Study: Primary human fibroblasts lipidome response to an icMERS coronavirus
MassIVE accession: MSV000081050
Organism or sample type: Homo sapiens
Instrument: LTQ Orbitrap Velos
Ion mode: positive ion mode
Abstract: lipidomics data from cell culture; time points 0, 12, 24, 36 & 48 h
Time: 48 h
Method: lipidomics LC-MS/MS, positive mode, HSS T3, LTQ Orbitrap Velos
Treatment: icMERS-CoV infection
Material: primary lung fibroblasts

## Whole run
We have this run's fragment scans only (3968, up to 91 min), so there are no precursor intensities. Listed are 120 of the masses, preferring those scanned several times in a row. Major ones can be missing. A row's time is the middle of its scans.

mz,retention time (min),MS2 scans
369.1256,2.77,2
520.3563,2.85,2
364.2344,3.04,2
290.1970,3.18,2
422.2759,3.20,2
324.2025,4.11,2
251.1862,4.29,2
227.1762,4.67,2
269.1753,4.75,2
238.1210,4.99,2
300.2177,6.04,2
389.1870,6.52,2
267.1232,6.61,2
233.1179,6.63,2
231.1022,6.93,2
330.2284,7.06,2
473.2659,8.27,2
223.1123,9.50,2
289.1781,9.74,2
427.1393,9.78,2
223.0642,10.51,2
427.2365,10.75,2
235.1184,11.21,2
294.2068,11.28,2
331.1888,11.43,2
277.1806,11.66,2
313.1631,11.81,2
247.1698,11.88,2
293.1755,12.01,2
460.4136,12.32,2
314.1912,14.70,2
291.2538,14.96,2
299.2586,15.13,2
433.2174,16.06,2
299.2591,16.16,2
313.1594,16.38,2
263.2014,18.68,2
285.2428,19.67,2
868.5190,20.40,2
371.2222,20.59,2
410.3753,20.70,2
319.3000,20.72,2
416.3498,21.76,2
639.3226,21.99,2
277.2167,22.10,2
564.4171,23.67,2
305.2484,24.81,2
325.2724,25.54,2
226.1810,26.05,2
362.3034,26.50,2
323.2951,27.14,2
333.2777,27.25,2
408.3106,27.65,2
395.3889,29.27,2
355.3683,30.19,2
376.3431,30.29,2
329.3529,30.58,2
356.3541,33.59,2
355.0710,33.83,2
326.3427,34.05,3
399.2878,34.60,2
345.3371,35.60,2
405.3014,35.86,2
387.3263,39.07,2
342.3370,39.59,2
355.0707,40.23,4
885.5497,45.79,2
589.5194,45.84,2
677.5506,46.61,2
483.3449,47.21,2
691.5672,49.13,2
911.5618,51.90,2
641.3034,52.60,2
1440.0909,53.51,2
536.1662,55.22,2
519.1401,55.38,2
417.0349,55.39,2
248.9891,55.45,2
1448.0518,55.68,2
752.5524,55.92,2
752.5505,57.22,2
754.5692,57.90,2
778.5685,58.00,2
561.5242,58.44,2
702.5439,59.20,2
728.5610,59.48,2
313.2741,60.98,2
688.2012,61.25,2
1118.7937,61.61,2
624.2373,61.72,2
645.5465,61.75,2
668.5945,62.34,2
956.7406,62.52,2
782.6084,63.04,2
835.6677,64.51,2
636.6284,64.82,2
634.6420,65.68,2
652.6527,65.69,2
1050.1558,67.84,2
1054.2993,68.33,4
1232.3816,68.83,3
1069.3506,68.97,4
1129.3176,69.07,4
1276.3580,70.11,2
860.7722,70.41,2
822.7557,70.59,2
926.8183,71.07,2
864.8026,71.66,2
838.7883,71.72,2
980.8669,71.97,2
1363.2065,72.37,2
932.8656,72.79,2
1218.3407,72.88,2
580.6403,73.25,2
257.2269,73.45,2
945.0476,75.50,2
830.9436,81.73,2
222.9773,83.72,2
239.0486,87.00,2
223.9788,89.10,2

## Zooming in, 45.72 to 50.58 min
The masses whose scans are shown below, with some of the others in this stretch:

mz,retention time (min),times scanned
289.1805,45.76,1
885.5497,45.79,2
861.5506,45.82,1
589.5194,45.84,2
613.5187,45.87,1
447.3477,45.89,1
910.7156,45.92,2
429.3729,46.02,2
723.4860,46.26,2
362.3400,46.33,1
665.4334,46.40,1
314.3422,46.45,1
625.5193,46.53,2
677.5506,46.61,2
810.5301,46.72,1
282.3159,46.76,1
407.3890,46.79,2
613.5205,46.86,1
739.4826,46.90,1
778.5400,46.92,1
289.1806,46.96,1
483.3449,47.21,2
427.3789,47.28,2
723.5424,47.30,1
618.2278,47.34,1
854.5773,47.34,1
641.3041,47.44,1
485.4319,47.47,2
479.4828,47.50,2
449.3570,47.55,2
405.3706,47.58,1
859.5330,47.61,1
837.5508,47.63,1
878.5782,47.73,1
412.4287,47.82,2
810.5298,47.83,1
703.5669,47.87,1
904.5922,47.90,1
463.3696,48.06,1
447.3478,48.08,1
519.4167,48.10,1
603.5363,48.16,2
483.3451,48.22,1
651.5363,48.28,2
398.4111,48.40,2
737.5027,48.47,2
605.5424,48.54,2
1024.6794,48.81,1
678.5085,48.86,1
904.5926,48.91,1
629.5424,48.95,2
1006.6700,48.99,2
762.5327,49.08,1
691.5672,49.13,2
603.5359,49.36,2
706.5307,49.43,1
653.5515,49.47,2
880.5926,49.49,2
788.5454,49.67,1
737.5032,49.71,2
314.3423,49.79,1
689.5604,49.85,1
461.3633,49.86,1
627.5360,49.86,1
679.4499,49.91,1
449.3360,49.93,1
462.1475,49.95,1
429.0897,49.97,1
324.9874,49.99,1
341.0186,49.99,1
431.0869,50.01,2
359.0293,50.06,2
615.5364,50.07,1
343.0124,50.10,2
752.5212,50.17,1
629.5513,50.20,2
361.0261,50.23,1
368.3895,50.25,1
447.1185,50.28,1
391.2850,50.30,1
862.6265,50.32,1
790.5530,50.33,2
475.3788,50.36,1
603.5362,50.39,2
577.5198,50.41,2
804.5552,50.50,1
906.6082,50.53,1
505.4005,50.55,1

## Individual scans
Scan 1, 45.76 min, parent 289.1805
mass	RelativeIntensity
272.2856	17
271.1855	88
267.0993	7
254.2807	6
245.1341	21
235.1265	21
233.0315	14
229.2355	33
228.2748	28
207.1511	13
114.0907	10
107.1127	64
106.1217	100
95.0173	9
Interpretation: Ion formula probably C18H25O3+. This ion alone may not settle the call. Much of the strong signal is not assigned to this ion.

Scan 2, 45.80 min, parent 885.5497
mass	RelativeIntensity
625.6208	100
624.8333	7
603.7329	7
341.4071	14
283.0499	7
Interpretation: The ion is C47H82O13P+. A better scan would help confirm this. Much of the strong signal is not assigned to this ion.

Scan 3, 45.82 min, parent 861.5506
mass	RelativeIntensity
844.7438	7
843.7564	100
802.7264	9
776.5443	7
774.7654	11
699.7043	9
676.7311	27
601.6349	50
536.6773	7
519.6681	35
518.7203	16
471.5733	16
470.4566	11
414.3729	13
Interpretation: Ion formula probably C45H82O13P+. This ion alone may not settle the call. Much of the strong signal is not assigned to this ion.

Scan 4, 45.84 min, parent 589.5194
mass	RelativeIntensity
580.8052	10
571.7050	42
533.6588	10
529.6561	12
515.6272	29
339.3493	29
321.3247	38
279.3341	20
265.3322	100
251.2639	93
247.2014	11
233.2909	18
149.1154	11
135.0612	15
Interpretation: The ion is C38H69O4+. A better scan would help confirm this. Much of the strong signal is not assigned to this ion.

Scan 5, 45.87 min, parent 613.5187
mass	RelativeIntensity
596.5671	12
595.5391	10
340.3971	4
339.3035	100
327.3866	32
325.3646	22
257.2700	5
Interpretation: Ion formula probably C40H69O4+. Confidence 0.74.
Peak assignments:
  m/z 339.3035 C25H39+

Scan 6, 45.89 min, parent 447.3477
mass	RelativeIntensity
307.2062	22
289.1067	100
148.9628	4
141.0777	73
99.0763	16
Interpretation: Ion formula probably C28H47O4+. A better scan would help confirm this. Much of the strong signal is not assigned to this ion.

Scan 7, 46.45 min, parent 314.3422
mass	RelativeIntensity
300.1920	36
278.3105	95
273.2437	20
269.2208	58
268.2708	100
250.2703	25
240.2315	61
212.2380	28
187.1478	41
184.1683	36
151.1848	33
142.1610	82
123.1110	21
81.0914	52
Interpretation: Ion formula probably C20H44NO+. A better scan would help confirm this. Much of the strong signal is not assigned to this ion.

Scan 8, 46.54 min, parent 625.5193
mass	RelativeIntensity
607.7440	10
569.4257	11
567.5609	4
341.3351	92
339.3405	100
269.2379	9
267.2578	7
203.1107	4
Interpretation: The ion is C41H69O4+. A better scan would help confirm this. Much of the strong signal is not assigned to this ion.

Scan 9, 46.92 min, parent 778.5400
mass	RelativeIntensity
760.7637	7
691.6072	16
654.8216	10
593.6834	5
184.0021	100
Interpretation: Ion formula probably C44H77NO8P+. A better scan would help confirm this.

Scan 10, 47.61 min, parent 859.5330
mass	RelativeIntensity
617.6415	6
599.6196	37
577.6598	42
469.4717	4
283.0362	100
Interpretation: Probably PI 34:1, C43H81O13P, as [M+Na]+. A better scan would help confirm this. Confidence 0.74.

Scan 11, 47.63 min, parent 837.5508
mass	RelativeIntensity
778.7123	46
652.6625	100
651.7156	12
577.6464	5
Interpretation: Appears at about the same time as scan 10, and together they fit one molecule, C43H81O13P, as [M+Na]+ there and [M+H]+ here. The ion is then C43H82O13P+.

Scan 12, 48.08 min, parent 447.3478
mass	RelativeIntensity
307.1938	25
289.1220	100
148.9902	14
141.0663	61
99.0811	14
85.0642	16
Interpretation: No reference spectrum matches. Formula: undetermined. Fragments with one fitting formula: 141.0663 C6H9N2O2+, 99.0811 C6H11O+.

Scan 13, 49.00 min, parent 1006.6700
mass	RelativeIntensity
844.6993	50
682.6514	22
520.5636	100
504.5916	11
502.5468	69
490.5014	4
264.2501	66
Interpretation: The ion is C52H96NO17+. A better scan would help confirm this. Much of the strong signal is not assigned to this ion.

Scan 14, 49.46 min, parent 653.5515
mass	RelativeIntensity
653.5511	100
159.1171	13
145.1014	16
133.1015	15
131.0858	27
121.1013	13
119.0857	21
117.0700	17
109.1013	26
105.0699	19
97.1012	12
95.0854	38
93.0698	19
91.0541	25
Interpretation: The ion is C43H73O4+. Confidence 0.98. Class: Glycerolipids.
Peak assignments:
  m/z 91.0541 C7H7+
  m/z 93.0698 C7H9+
  m/z 95.0854 C7H11+
  m/z 97.1012 C7H13+
  m/z 105.0699 C8H9+
  m/z 109.1013 C8H13+
  m/z 117.0700 C9H9+
  m/z 119.0857 C9H11+
  m/z 121.1013 C9H13+
  m/z 131.0858 C10H11+
  m/z 133.1015 C10H13+
  m/z 145.1014 C11H13+
  m/z 159.1171 C12H15+
  m/z 653.5511 C43H73O4+ precursor

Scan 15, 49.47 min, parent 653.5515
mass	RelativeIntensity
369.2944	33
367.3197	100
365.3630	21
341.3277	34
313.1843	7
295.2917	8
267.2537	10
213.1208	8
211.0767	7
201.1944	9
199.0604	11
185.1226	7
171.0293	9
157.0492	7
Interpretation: The ion is C43H73O4+. A better scan would help confirm this. Confidence 0.96.
Peak assignments:
  m/z 157.0492 C7H9O4+
  m/z 211.0767 C14H11O2+
  m/z 367.3197 C23H43O3+

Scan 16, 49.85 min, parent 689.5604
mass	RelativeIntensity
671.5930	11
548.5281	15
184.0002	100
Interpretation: Ion formula probably C38H78N2O6P+. Confidence 0.71.
Peak assignments:
  m/z 184.0002 C3H7NO6P+

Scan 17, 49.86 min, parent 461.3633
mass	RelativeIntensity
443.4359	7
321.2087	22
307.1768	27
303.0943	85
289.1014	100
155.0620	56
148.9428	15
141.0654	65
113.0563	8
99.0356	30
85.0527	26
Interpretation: The ion is C29H49O4+. A better scan would help confirm this. Much of the strong signal is not assigned to this ion.

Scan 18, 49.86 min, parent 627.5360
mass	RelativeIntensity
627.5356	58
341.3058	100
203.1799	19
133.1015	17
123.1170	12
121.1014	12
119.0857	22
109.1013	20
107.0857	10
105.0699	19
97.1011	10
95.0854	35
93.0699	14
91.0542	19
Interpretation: Ion formula probably C41H71O4+.
Peak assignments:
  m/z 91.0542 C7H7+
  m/z 93.0699 C7H9+
  m/z 95.0854 C7H11+
  m/z 97.1011 C7H13+
  m/z 105.0699 C8H9+
  m/z 107.0857 C8H11+
  m/z 109.1013 C8H13+
  m/z 119.0857 C9H11+
  m/z 121.1014 C9H13+
  m/z 123.1170 C9H15+
  m/z 133.1015 C10H13+
  m/z 203.1799 C15H23+
  m/z 341.3058 C21H41O3+
  m/z 627.5356 C41H71O4+ precursor

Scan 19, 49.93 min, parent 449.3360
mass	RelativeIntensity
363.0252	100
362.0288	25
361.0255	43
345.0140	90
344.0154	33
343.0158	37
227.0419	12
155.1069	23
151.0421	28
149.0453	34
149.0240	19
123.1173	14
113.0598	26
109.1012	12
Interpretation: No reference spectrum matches. Formula: undetermined. Fragments with one fitting formula: 155.1069 C9H15O2+, 123.1173 C9H15+, 109.1012 C8H13+.

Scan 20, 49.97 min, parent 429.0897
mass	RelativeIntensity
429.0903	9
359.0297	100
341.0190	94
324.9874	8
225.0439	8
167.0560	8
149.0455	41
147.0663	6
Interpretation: Reads as siloxane background ion. Confidence 0.95.

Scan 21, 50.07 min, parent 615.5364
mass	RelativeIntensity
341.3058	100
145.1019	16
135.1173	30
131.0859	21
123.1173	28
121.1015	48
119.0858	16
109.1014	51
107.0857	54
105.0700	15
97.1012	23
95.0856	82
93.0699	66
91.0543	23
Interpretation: Ion formula probably C40H71O4+. Confidence 0.87.
Peak assignments:
  m/z 91.0543 C7H7+
  m/z 93.0699 C7H9+
  m/z 95.0856 C7H11+
  m/z 97.1012 C7H13+
  m/z 105.0700 C8H9+
  m/z 107.0857 C8H11+
  m/z 109.1014 C8H13+
  m/z 119.0858 C9H11+
  m/z 121.1015 C9H13+
  m/z 123.1173 C9H15+
  m/z 131.0859 C10H11+
  m/z 135.1173 C10H15+
  m/z 145.1019 C11H13+
  m/z 341.3058 C21H41O3+

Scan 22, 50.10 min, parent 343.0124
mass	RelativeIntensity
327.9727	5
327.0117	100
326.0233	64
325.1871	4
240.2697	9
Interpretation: Reads as inorganic or metal-containing ion. A better scan would help confirm this. Confidence 0.78.

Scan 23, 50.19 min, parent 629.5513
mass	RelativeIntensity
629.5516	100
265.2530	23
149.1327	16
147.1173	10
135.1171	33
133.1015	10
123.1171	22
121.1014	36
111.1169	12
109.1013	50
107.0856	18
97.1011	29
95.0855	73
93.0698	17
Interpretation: Ion formula probably C41H73O4+.
Peak assignments:
  m/z 93.0698 C7H9+
  m/z 95.0855 C7H11+
  m/z 97.1011 C7H13+
  m/z 107.0856 C8H11+
  m/z 109.1013 C8H13+
  m/z 111.1169 C8H15+
  m/z 121.1014 C9H13+
  m/z 123.1171 C9H15+
  m/z 133.1015 C10H13+
  m/z 135.1171 C10H15+
  m/z 147.1173 C11H15+
  m/z 149.1327 C11H17+
  m/z 265.2530 C18H33O+
  m/z 629.5516 C41H73O4+ precursor

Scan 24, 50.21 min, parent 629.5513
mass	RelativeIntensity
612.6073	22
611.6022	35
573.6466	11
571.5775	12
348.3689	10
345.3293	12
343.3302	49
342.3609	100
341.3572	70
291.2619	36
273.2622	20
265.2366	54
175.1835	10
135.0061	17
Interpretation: The ion is C41H73O4+. A better scan would help confirm this. Much of the strong signal is not assigned to this ion.

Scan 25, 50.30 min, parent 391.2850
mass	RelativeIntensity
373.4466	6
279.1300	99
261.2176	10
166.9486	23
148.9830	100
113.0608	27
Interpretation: Ion formula probably C24H39O4+. A better scan would help confirm this. Much of the strong signal is not assigned to this ion.

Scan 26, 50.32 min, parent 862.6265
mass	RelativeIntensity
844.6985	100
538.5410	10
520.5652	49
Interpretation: Ion formula probably C46H88NO13+. A better scan would help confirm this. Much of the strong signal is not assigned to this ion.

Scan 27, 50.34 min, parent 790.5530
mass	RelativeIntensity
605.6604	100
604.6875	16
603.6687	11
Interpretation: Ion formula probably C42H79NO10P+. What was isolated is the M+2 isotope of that ion.

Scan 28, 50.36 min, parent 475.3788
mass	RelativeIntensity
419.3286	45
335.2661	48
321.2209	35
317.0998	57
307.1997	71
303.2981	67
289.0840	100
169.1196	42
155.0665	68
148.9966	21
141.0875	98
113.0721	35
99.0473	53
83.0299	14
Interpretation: The ion is C30H51O4+. A better scan would help confirm this. Much of the strong signal is not assigned to this ion.

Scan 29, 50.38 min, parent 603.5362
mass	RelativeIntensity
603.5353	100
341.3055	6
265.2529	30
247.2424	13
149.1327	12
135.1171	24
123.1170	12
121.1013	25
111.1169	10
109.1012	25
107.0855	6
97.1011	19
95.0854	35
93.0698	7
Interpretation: Ion C39H71O4+, likely [M+H-H2O]+ of C39H72O5; structure open. Confidence 0.96.
Peak assignments:
  m/z 93.0698 C7H9+
  m/z 95.0854 C7H11+
  m/z 97.1011 C7H13+
  m/z 107.0855 C8H11+
  m/z 109.1012 C8H13+
  m/z 111.1169 C8H15+
  m/z 121.1013 C9H13+
  m/z 123.1170 C9H15+
  m/z 135.1171 C10H15+
  m/z 149.1327 C11H17+
  m/z 247.2424 C18H31+
  m/z 265.2529 C18H33O+
  m/z 341.3055 C21H41O3+
  m/z 603.5353 C39H71O4+ precursor

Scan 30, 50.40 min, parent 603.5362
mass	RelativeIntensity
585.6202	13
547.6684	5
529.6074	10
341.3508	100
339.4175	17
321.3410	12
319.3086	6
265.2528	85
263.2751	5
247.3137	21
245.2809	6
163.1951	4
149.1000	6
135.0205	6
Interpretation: Ion formula probably C39H71O4+. Much of the strong signal is not assigned to this ion.

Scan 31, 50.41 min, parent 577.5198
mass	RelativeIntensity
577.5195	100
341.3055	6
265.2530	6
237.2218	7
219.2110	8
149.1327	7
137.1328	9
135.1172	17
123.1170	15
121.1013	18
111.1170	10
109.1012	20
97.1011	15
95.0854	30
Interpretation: The ion is C37H69O4+. Confidence 1.00. Class: Glycerolipids.
Peak assignments:
  m/z 95.0854 C7H11+
  m/z 97.1011 C7H13+
  m/z 109.1012 C8H13+
  m/z 111.1170 C8H15+
  m/z 121.1013 C9H13+
  m/z 123.1170 C9H15+
  m/z 135.1172 C10H15+
  m/z 137.1328 C10H17+
  m/z 149.1327 C11H17+
  m/z 219.2110 C16H27+
  m/z 237.2218 C16H29O+
  m/z 265.2530 C18H33O+
  m/z 341.3055 C21H41O3+
  m/z 577.5195 C37H69O4+ precursor

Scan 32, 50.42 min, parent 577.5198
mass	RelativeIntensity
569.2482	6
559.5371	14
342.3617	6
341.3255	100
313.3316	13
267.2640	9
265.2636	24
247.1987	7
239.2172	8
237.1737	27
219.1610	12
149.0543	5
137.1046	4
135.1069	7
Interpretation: The ion is C37H69O4+. A better scan would help confirm this. Much of the strong signal is not assigned to this ion.

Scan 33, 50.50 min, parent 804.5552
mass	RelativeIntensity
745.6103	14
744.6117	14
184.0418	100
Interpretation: Ion formula probably C46H79NO8P+. Much of the strong signal is not assigned to this ion.

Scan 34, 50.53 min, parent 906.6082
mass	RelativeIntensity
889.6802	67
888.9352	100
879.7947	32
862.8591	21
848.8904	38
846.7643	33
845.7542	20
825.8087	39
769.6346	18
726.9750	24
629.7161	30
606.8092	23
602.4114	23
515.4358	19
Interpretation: Ion formula probably C47H89NO13P+. A better scan would help confirm this. Much of the strong signal is not assigned to this ion.

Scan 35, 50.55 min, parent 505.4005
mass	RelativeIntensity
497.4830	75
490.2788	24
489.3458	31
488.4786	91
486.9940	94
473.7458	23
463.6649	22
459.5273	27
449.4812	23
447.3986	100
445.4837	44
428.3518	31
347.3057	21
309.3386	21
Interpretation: Ion formula probably C30H53N2O4+. A better scan would help confirm this. Much of the strong signal is not assigned to this ion.

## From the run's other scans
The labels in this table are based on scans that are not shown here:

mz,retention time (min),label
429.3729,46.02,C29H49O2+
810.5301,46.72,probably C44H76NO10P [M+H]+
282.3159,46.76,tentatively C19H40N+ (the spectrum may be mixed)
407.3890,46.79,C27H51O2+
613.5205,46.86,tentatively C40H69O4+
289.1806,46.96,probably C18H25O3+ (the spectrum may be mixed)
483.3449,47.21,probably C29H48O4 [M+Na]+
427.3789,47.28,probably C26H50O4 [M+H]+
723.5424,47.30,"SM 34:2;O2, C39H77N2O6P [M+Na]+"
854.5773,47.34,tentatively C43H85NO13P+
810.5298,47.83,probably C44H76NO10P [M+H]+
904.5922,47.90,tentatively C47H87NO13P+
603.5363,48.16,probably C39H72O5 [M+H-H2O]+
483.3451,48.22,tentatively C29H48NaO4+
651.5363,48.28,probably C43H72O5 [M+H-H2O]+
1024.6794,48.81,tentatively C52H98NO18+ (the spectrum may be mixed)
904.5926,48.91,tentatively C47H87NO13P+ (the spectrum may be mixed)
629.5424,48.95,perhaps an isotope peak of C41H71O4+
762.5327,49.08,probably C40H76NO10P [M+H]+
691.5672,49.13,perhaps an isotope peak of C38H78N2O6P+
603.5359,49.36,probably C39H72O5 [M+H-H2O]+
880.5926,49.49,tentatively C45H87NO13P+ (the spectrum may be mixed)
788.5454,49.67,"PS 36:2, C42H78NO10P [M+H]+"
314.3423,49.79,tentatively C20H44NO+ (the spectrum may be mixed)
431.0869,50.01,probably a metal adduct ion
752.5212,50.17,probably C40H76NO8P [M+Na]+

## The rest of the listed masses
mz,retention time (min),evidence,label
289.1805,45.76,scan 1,tentatively C18H25O3+ (the spectrum may be mixed)
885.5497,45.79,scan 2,probably C47H82O13P+ (the spectrum may be mixed)
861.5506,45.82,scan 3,tentatively C45H82O13P+ (the spectrum may be mixed)
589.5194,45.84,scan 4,probably C38H69O4+ (the spectrum may be mixed)
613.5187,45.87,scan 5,tentatively C40H69O4+
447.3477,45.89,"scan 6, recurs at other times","tentatively C28H47O4+ (the spectrum may be mixed) (perhaps background, or a peak's tail)"
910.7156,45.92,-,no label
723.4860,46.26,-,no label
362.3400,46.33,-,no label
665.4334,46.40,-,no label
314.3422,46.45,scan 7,tentatively C20H44NO+ (the spectrum may be mixed)
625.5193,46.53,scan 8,probably C41H69O4+ (the spectrum may be mixed)
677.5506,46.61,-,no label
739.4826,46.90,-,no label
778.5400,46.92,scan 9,tentatively C44H77NO8P+
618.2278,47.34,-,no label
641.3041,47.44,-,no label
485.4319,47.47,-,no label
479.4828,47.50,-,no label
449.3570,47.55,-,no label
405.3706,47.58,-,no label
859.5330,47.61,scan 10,"likely PI 34:1, C43H81O13P [M+Na]+"
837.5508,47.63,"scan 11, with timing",probably [M+H]+ of the molecule that gives 859.5330 (likely PI 34:1)
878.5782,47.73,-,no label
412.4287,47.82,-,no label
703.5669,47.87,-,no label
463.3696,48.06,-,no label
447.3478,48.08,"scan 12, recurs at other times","no label (perhaps background, or a peak's tail)"
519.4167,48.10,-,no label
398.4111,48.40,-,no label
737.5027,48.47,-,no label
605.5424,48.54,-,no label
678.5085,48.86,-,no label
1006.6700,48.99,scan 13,probably C52H96NO17+ (the spectrum may be mixed)
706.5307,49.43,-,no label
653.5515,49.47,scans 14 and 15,C43H73O4+
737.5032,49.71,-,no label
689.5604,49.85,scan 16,tentatively C38H78N2O6P+
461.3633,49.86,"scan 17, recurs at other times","probably C29H49O4+ (the spectrum may be mixed) (perhaps background, or a peak's tail)"
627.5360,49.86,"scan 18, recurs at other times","tentatively C41H71O4+ (perhaps background, or a peak's tail)"
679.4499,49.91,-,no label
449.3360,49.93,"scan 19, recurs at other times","no label (perhaps background, or a peak's tail)"
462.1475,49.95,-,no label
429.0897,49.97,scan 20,probably a siloxane background ion
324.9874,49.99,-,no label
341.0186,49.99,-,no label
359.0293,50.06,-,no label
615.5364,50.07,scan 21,tentatively C40H71O4+
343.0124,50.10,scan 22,probably an inorganic or metal-containing ion
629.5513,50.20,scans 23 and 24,tentatively C41H73O4+
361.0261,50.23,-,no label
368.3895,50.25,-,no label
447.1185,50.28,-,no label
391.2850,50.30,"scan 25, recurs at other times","tentatively C24H39O4+ (the spectrum may be mixed) (perhaps background, or a peak's tail)"
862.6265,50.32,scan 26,tentatively C46H88NO13+ (the spectrum may be mixed)
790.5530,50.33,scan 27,perhaps an isotope peak of C42H79NO10P+
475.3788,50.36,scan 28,probably C30H51O4+ (the spectrum may be mixed)
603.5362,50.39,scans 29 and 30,probably C39H72O5 [M+H-H2O]+
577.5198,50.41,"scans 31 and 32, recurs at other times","C37H69O4+ (perhaps background, or a peak's tail)"
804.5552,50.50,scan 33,tentatively C46H79NO8P+ (the spectrum may be mixed)
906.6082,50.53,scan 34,tentatively C47H89NO13P+ (the spectrum may be mixed)
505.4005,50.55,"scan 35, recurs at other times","tentatively C30H53N2O4+ (the spectrum may be mixed) (perhaps background, or a peak's tail)"

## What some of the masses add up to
- At 47.61 min, 2 masses probably come from one molecule, likely PI 34:1 (C43H81O13P): 859.5330 [M+Na]+ and 837.5508 [M+H]+.